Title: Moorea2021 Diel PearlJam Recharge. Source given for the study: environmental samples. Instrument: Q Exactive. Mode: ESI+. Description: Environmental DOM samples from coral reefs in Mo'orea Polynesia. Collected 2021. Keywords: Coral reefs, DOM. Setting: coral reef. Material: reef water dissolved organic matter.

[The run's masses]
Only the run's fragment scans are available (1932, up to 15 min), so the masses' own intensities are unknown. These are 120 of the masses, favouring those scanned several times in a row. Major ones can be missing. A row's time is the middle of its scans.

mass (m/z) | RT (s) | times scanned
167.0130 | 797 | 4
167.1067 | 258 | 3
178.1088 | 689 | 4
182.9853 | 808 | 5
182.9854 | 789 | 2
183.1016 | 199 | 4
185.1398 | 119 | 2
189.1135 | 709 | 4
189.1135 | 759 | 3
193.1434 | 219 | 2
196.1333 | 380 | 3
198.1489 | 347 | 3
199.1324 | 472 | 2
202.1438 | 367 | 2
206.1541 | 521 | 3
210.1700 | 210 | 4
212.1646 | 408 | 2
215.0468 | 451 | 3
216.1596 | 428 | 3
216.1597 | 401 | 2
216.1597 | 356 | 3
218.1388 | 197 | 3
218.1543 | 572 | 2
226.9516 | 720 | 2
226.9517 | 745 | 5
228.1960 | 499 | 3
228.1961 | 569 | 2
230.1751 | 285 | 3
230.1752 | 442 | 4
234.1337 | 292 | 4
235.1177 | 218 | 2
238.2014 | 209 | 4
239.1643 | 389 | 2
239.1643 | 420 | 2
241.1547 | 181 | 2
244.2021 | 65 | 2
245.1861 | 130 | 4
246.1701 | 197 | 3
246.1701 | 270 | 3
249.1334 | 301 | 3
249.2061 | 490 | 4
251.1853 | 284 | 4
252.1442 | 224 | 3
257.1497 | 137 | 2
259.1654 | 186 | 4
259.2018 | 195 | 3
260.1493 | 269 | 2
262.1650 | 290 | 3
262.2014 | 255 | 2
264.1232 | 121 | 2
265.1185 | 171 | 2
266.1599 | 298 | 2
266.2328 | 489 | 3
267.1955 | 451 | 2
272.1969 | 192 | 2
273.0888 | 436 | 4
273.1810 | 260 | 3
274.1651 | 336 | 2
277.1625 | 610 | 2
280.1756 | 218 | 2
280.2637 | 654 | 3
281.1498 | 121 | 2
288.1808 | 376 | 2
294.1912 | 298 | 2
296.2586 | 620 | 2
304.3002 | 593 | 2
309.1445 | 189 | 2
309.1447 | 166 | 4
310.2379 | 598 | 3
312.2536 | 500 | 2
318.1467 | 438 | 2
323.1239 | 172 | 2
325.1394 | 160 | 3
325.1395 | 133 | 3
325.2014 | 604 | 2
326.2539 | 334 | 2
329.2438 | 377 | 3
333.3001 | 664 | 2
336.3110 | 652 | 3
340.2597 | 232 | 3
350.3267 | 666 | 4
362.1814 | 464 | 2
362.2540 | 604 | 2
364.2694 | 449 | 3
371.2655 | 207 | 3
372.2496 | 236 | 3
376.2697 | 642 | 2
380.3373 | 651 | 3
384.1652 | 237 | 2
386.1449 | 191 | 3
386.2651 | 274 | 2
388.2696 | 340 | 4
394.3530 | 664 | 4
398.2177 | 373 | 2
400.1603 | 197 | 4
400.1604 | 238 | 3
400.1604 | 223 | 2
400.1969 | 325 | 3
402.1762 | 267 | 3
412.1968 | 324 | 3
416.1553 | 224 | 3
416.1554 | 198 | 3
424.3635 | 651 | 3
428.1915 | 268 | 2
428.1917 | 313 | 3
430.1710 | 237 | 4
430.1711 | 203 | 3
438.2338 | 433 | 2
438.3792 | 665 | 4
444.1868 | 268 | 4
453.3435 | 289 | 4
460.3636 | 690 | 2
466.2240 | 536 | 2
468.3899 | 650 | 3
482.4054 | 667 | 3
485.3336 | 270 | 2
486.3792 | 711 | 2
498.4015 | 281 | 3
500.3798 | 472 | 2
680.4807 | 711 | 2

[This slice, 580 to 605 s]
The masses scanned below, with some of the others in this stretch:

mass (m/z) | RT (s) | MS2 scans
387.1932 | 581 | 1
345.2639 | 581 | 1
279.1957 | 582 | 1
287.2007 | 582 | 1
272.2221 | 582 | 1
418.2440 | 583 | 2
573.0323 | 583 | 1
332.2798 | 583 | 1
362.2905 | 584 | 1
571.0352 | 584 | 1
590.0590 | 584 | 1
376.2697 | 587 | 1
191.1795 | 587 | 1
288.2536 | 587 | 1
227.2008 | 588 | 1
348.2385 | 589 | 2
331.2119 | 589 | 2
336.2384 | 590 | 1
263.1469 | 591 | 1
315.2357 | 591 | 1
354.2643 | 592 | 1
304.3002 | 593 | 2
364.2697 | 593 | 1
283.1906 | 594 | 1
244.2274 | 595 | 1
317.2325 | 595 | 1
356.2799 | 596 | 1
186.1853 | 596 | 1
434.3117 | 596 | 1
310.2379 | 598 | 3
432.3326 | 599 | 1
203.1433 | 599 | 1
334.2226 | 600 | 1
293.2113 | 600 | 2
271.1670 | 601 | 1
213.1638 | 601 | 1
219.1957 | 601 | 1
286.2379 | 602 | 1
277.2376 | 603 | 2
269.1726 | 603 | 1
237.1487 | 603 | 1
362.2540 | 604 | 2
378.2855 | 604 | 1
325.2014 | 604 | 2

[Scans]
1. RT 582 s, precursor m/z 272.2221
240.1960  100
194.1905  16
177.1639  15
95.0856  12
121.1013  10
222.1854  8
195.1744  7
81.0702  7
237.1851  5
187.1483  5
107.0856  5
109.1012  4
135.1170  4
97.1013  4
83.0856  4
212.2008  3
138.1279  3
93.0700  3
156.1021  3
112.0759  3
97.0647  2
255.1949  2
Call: The ion is C15H30NO3+. (p = 1.00).
Annotated peaks:
240.1960: C14H26NO2+ (loss of CH4O)
237.1851: C15H25O2+ (loss of H2O + NH3)
222.1854: C14H24NO+
195.1744: C13H23O+ (loss of C2H7NO2)
194.1905: C13H24N+ (loss of C2H6O3)
187.1483: C14H19+
177.1639: C13H21+
135.1170: C10H15+
121.1013: C9H13+
109.1012: C8H13+
107.0856: C8H11+
95.0856: C7H11+
81.0702: C6H9+

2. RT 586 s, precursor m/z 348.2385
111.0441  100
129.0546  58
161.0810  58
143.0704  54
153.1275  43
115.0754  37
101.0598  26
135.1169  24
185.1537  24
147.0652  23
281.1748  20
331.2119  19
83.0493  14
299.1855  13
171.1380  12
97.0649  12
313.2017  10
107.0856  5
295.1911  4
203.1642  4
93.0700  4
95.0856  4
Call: Likely formula C17H30O6 ([M+NH4]+, ion C17H34NO6+). (p = 1.00). Class: Fatty Acyls.
Annotated peaks:
331.2119: C17H31O6+ (loss of NH3)
313.2017: C17H29O5+ (loss of H2O + NH3)
299.1855: C16H27O5+
295.1911: C17H27O4+ (loss of 2 H2O + NH3)
281.1748: C16H25O4+
203.1642: C11H23O3+
185.1537: C11H21O2+
171.1380: C10H19O2+
161.0810: C7H13O4+
153.1275: C10H17O+
147.0652: C6H11O4+
143.0704: C7H11O3+
135.1169: C10H15+
129.0546: C6H9O3+
115.0754: C6H11O2+
111.0441: C6H7O2+
107.0856: C8H11+
101.0598: C5H9O2+
97.0649: C6H9O+
83.0493: C5H7O+

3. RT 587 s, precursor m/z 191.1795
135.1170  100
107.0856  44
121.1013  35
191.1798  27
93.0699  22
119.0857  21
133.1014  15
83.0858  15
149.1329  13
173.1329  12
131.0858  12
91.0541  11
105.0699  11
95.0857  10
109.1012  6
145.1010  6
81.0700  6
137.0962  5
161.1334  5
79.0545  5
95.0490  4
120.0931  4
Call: The ion is C14H23+. May be an in-source fragment. (p = 1.00).
Annotated peaks:
191.1798: C14H23+ precursor
161.1334: C12H17+ (loss of C2H6)
149.1329: C11H17+ (loss of C3H6)
135.1170: C10H15+ (loss of C4H8)
133.1014: C10H13+ (loss of C4H10)
121.1013: C9H13+ (loss of C5H10)
119.0857: C9H11+ (loss of C5H12)
109.1012: C8H13+ (loss of C6H10)
107.0856: C8H11+ (loss of C6H12)
105.0699: C8H9+ (loss of C6H14)
95.0857: C7H11+ (loss of C7H12)
93.0699: C7H9+ (loss of C7H14)
91.0541: C7H7+
83.0858: C6H11+
81.0700: C6H9+
79.0545: C6H7+

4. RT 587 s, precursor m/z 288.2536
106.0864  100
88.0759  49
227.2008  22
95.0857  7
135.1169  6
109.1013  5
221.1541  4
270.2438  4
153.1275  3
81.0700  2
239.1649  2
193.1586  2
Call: Level 2: Lauryl diethanolamide | C16H33NO3 | [M+H]+ | CCCCCCCCCCCC(=O)N(CCO)CCO The spectrum does not place double bonds or branches. Class: Lipids and lipid-like molecules / Fatty Acyls.
Annotated peaks:
270.2438: C16H32NO2+ (loss of H2O)
227.2008: C14H27O2+ (loss of C2H7NO)
109.1013: C8H13+
106.0864: C4H12NO2+
95.0857: C7H11+
88.0759: C4H10NO+
81.0700: C6H9+

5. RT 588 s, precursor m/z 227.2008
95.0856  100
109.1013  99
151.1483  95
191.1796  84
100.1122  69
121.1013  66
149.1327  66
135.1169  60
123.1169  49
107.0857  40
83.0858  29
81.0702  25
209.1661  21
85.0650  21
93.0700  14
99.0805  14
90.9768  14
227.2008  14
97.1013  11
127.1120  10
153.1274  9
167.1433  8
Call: Likely formula C14H26O2 ([M+H]+, ion C14H27O2+). (p = 0.93).
Annotated peaks:
227.2008: C14H27O2+ precursor
191.1796: C14H23+ (loss of 2 H2O)
167.1433: C11H19O+ (loss of C3H8O)
153.1274: C10H17O+ (loss of C4H10O)
151.1483: C11H19+ (loss of C3H8O2)
149.1327: C11H17+
127.1120: C8H15O+
123.1169: C9H15+
121.1013: C9H13+
109.1013: C8H13+
107.0857: C8H11+
99.0805: C6H11O+
97.1013: C7H13+
95.0856: C7H11+
93.0700: C7H9+
85.0650: C5H9O+
83.0858: C6H11+
81.0702: C6H9+

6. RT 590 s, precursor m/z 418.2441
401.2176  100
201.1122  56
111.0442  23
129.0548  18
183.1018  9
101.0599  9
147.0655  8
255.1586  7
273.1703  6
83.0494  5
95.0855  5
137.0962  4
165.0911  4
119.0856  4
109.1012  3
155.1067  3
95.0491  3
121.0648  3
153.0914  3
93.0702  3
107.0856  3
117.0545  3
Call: The ion is C20H36NO8+. (p = 1.00).
Annotated peaks:
401.2176: C20H33O8+ (loss of NH3)
273.1703: C14H25O5+
255.1586: C14H23O4+
201.1122: C10H17O4+
183.1018: C10H15O3+
165.0911: C10H13O2+
147.0655: C6H11O4+
137.0962: C9H13O+
129.0548: C6H9O3+
111.0442: C6H7O2+
101.0599: C5H9O2+
95.0855: C7H11+
83.0494: C5H7O+

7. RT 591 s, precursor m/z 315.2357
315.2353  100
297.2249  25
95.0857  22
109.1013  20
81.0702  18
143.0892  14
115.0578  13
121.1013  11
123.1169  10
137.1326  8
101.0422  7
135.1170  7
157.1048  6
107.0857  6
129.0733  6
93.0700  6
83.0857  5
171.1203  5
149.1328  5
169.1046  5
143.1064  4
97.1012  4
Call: Formula only (level 4): ion C18H35O2S+; adduct uncertain.
Annotated peaks:
315.2353: C18H35O2S+ precursor
297.2249: C18H33OS+ (loss of H2O)
171.1203: C10H19S+
169.1046: C10H17S+
157.1048: C9H17S+
149.1328: C11H17+
143.1064: C8H15O2+
143.0892: C8H15S+
137.1326: C10H17+
135.1170: C10H15+
129.0733: C7H13S+
123.1169: C9H15+
121.1013: C9H13+
115.0578: C6H11S+
109.1013: C8H13+
107.0857: C8H11+
101.0422: C5H9S+
97.1012: C7H13+
95.0857: C7H11+
93.0700: C7H9+
83.0857: C6H11+
81.0702: C6H9+

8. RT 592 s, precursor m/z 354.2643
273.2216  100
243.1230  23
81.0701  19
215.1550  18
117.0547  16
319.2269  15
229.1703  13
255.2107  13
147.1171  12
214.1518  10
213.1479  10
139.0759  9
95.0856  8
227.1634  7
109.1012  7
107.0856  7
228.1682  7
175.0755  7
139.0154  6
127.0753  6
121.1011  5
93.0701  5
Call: Likely formula C20H32O4 ([M+NH4]+, ion C20H36NO4+). (p = 0.98).
Annotated peaks:
319.2269: C20H31O3+ (loss of H2O + NH3)
273.2216: C19H29O+
255.2107: C19H27+
213.1479: C12H21O3+
175.0755: C11H11O2+
147.1171: C11H15+
139.0759: C8H11O2+
127.0753: C7H11O2+
121.1011: C9H13+
117.0547: C5H9O3+
109.1012: C8H13+
107.0856: C8H11+
95.0856: C7H11+
93.0701: C7H9+
81.0701: C6H9+

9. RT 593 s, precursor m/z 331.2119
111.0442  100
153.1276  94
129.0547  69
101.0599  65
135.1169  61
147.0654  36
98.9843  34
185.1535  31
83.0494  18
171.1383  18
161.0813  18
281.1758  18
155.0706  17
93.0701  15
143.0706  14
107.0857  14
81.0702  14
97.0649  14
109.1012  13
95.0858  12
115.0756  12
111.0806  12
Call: Comes out with scan 2, and the two masses fit one molecule, C17H30O6, as [M+NH4]+ there and [M+H]+ here. So this ion is probably C17H31O6+.
Annotated peaks:
281.1758: C16H25O4+
185.1535: C11H21O2+
171.1383: C10H19O2+
161.0813: C7H13O4+
155.0706: C8H11O3+
153.1276: C10H17O+
147.0654: C6H11O4+
143.0706: C7H11O3+
135.1169: C10H15+
129.0547: C6H9O3+
115.0756: C6H11O2+
111.0806: C7H11O+
111.0442: C6H7O2+
109.1012: C8H13+
107.0857: C8H11+
101.0599: C5H9O2+
97.0649: C6H9O+
95.0858: C7H11+
93.0701: C7H9+
83.0494: C5H7O+
81.0702: C6H9+

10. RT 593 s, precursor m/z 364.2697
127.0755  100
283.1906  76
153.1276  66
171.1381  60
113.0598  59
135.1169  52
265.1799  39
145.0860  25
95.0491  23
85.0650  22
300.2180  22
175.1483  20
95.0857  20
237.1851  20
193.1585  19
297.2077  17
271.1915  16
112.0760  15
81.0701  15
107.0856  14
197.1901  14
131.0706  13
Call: The ion is C18H38NO6+. (p = 0.99).
Annotated peaks:
300.2180: C16H30NO4+
283.1906: C16H27O4+
271.1915: C15H27O4+
265.1799: C16H25O3+
237.1851: C15H25O2+
197.1901: C13H25O+
193.1585: C13H21O+
175.1483: C13H19+
171.1381: C10H19O2+
153.1276: C10H17O+
145.0860: C7H13O3+
135.1169: C10H15+
131.0706: C6H11O3+
127.0755: C7H11O2+
113.0598: C6H9O2+
107.0856: C8H11+
95.0857: C7H11+
95.0491: C6H7O+
85.0650: C5H9O+
81.0701: C6H9+

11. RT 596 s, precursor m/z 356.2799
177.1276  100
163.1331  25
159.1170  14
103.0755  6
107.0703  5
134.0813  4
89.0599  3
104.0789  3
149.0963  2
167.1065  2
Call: The ion is C20H38NO4+. (p = 0.99).
Annotated peaks:
177.1276: C12H17O+
163.1331: C8H19O3+
159.1170: C12H15+
107.0703: C4H11O3+
103.0755: C5H11O2+

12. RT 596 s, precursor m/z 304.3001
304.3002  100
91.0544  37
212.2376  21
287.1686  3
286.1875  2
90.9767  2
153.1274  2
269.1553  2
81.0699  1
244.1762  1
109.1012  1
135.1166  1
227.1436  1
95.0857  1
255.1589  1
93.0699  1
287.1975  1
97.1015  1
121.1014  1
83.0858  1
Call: [M]+ of C21H38N: Benzododecinium, CCCCCCCCCCCC[N+](C)(C)Cc1ccccc1, or an isomer much like it. (p = 0.92). Class: Benzene and substituted derivatives.
Annotated peaks:
304.3002: C21H38N+ precursor
212.2376: C14H30N+ (loss of C7H8)
91.0544: C7H7+

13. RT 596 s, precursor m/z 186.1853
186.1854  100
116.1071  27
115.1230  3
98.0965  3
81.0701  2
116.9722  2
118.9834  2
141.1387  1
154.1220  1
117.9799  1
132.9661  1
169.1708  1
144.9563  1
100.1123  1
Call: Likely formula C11H23NO ([M+H]+, ion C11H24NO+). (p = 0.99).
Annotated peaks:
186.1854: C11H24NO+ precursor
116.1071: C6H14NO+ (loss of C5H10)
98.0965: C6H12N+ (loss of C5H12O)
81.0701: C6H9+
Structure candidates for C11H23NO [M+H]+, most likely first:
4-methyl-N-(2-methylbutyl)pentanamide, CCC(C)CNC(=O)CCC(C)C 0.11
not listed 0.89

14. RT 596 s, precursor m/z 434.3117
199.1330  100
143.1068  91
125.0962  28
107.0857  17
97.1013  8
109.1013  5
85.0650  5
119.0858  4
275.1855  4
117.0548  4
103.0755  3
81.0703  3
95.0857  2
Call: Likely formula C22H40O7 ([M+NH4]+, ion C22H44NO7+). (p = 0.90).
Annotated peaks:
199.1330: C11H19O3+
143.1068: C8H15O2+
125.0962: C8H13O+
119.0858: C9H11+
109.1013: C8H13+
107.0857: C8H11+
97.1013: C7H13+
85.0650: C5H9O+

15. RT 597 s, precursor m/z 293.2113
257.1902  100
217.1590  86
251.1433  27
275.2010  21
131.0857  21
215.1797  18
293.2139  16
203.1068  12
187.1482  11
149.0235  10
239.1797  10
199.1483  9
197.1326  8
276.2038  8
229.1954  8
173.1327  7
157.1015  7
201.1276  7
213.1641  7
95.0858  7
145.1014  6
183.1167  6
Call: The ion is C18H29O3+. (p = 1.00).
Annotated peaks:
293.2139: C18H29O3+ precursor
275.2010: C18H27O2+ (loss of H2O)
257.1902: C18H25O+ (loss of 2 H2O)
239.1797: C18H23+ (loss of 3 H2O)
229.1954: C17H25+ (loss of CH2O2 + H2O)
217.1590: C15H21O+ (loss of C3H8O2)
215.1797: C16H23+ (loss of C2H6O3)
213.1641: C16H21+
199.1483: C15H19+
197.1326: C15H17+
187.1482: C14H19+
173.1327: C13H17+
157.1015: C12H13+
145.1014: C11H13+
131.0857: C10H11+
95.0858: C7H11+

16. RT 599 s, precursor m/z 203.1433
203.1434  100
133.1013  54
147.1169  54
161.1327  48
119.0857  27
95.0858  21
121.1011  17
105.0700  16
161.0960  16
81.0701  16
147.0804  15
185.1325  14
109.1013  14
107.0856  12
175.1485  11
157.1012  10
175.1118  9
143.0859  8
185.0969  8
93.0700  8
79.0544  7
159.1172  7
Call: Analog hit: Dihydrojasmonic Acid | CCCCCC1C(=O)CCC1CC(=O)O | [M+H-2H2O]+ | delta +26.0157 | +C2H2. 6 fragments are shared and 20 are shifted. Ion formula C14H19O+. Likely change: C2H2 more (two carbons and a double bond). Treat the relationship as a lead only.
Annotated peaks:
203.1434: C14H19O+ precursor
185.1325: C14H17+ (loss of H2O)
175.1485: C13H19+ (loss of CO)
175.1118: C12H15O+ (loss of C2H4)
161.1327: C12H17+ (loss of C2H2O)
161.0960: C11H13O+ (loss of C3H6)
159.1172: C12H15+ (loss of C2H4O)
157.1012: C12H13+ (loss of C2H6O)
147.1169: C11H15+ (loss of C3H4O)
147.0804: C10H11O+ (loss of C4H8)
143.0859: C11H11+ (loss of C3H8O)
133.1013: C10H13+ (loss of C4H6O)
121.1011: C9H13+ (loss of C5H6O)
119.0857: C9H11+ (loss of C5H8O)
109.1013: C8H13+ (loss of C6H6O)
107.0856: C8H11+ (loss of C6H8O)
105.0700: C8H9+ (loss of C6H10O)
95.0858: C7H11+
93.0700: C7H9+
81.0701: C6H9+
79.0544: C6H7+

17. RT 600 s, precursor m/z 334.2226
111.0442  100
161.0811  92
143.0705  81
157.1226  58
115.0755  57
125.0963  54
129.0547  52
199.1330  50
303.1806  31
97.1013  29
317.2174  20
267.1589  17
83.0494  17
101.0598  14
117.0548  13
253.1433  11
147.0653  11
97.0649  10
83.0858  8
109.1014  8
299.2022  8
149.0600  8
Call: Likely formula C16H28O6 ([M+NH4]+, ion C16H32NO6+). (p = 0.99). Class: Fatty Acyls.
Annotated peaks:
303.1806: C15H27O6+ (loss of CH5N)
267.1589: C15H23O4+
253.1433: C14H21O4+
199.1330: C11H19O3+
161.0811: C7H13O4+
157.1226: C9H17O2+
149.0600: C9H9O2+
147.0653: C6H11O4+
143.0705: C7H11O3+
129.0547: C6H9O3+
125.0963: C8H13O+
117.0548: C5H9O3+
115.0755: C6H11O2+
111.0442: C6H7O2+
109.1014: C8H13+
101.0598: C5H9O2+
97.1013: C7H13+
97.0649: C6H9O+
83.0858: C6H11+
83.0494: C5H7O+

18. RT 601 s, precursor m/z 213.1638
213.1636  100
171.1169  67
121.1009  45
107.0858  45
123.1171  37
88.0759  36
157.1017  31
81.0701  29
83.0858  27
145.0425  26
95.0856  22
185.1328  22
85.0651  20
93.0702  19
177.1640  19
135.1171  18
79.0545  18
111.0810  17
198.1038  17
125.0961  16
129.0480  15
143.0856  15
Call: The ion is C16H21+. (p = 1.00).
Annotated peaks:
213.1636: C16H21+ precursor
185.1328: C14H17+ (loss of C2H4)
171.1169: C13H15+ (loss of C3H6)
157.1017: C12H13+ (loss of C4H8)
143.0856: C11H11+ (loss of C5H10)
135.1171: C10H15+ (loss of C6H6)
123.1171: C9H15+ (loss of C7H6)
121.1009: C9H13+ (loss of C7H8)
107.0858: C8H11+
95.0856: C7H11+
93.0702: C7H9+
83.0858: C6H11+
81.0701: C6H9+
79.0545: C6H7+

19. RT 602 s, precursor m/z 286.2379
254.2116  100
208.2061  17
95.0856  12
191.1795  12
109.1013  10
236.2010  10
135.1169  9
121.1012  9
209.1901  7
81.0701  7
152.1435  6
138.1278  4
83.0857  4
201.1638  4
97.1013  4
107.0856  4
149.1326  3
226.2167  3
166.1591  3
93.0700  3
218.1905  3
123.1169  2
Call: Likely formula C16H31NO3 ([M+H]+, ion C16H32NO3+). (p = 0.99).
Annotated peaks:
254.2116: C15H28NO2+ (loss of CH4O)
236.2010: C15H26NO+
209.1901: C14H25O+ (loss of C2H7NO2)
208.2061: C14H26N+ (loss of C2H6O3)
191.1795: C14H23+
152.1435: C10H18N+
138.1278: C9H16N+
135.1169: C10H15+
121.1012: C9H13+
109.1013: C8H13+
95.0856: C7H11+
81.0701: C6H9+

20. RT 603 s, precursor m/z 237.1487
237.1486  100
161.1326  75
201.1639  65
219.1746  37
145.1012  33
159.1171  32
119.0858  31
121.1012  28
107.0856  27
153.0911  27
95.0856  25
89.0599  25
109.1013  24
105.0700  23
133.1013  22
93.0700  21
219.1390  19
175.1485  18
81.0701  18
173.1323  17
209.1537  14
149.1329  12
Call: The ion is C14H21O3+. (p = 1.00).
Annotated peaks:
237.1486: C14H21O3+ precursor
219.1390: C14H19O2+ (loss of H2O)
209.1537: C13H21O2+ (loss of CO)
175.1485: C13H19+ (loss of CH2O3)
173.1323: C13H17+ (loss of CH2O2 + H2O)
161.1326: C12H17+ (loss of C2H4O3)
159.1171: C12H15+ (loss of C2H6O3)
153.0911: C9H13O2+ (loss of C5H8O)
149.1329: C11H17+ (loss of C3H4O3)
145.1012: C11H13+ (loss of C3H8O3)
133.1013: C10H13+
121.1012: C9H13+
119.0858: C9H11+
109.1013: C8H13+
107.0856: C8H11+
105.0700: C8H9+
95.0856: C7H11+
93.0700: C7H9+
81.0701: C6H9+

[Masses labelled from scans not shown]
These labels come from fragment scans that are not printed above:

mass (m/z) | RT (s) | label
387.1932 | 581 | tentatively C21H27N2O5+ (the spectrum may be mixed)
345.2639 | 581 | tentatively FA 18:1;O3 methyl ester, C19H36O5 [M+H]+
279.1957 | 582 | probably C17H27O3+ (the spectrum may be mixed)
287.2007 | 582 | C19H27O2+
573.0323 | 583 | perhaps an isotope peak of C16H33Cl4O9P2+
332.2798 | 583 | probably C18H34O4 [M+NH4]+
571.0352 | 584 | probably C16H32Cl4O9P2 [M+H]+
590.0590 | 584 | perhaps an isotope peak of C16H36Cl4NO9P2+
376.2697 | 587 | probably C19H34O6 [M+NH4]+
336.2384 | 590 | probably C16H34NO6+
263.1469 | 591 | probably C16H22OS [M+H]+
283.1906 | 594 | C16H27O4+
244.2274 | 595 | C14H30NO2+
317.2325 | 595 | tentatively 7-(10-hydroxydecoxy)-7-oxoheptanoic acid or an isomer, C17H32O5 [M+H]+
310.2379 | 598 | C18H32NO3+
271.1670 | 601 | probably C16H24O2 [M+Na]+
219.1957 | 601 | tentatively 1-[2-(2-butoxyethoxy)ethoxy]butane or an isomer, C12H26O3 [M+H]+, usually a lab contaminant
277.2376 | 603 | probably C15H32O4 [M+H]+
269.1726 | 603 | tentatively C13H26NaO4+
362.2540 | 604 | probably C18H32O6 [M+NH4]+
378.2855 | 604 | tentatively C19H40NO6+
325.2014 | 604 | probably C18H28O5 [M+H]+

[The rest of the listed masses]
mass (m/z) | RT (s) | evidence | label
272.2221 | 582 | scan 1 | C15H30NO3+
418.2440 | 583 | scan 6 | C20H36NO8+
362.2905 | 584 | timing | probably [M+NH4]+ of the molecule that gives 345.2639 (tentatively FA 18:1;O3 methyl ester)
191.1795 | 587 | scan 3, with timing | probably [M+H-2H2O]+ of the molecule that gives 227.2008 (C14H26O2)
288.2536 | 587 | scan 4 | putatively Lauryl diethanolamide or an isomer, C16H33NO3 [M+H]+, usually a lab contaminant
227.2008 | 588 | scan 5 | probably C14H26O2 [M+H]+
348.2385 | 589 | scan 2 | probably C17H30O6 [M+NH4]+
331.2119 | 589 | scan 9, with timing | probably [M+H]+ of the molecule that gives 348.2385 (C17H30O6)
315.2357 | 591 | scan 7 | C18H35O2S+
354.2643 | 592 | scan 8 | probably C20H32O4 [M+NH4]+
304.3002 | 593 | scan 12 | Benzododecinium or an isomer, C21H38N [M]+, usually a lab contaminant
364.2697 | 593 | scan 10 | C18H38NO6+
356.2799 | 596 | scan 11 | C20H38NO4+
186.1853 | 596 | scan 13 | probably C11H23NO [M+H]+
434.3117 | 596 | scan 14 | probably C22H40O7 [M+NH4]+
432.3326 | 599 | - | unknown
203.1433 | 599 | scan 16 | C14H19O+
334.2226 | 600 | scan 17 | probably C16H28O6 [M+NH4]+
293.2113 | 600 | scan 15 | C18H29O3+
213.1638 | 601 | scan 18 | C16H21+
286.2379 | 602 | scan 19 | probably C16H31NO3 [M+H]+
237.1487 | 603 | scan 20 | C14H21O3+

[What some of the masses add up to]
- At 581 s, 2 masses probably come from one molecule, tentatively FA 18:1;O3 methyl ester (C19H36O5): 345.2639 [M+H]+ and 362.2905 [M+NH4]+.
- At 588 s, 2 masses probably come from one molecule, C14H26O2: 227.2008 [M+H]+ and 191.1795 [M+H-2H2O]+.
- At 589 s, 2 masses probably come from one molecule, C17H30O6: 348.2385 [M+NH4]+ and 331.2119 [M+H]+.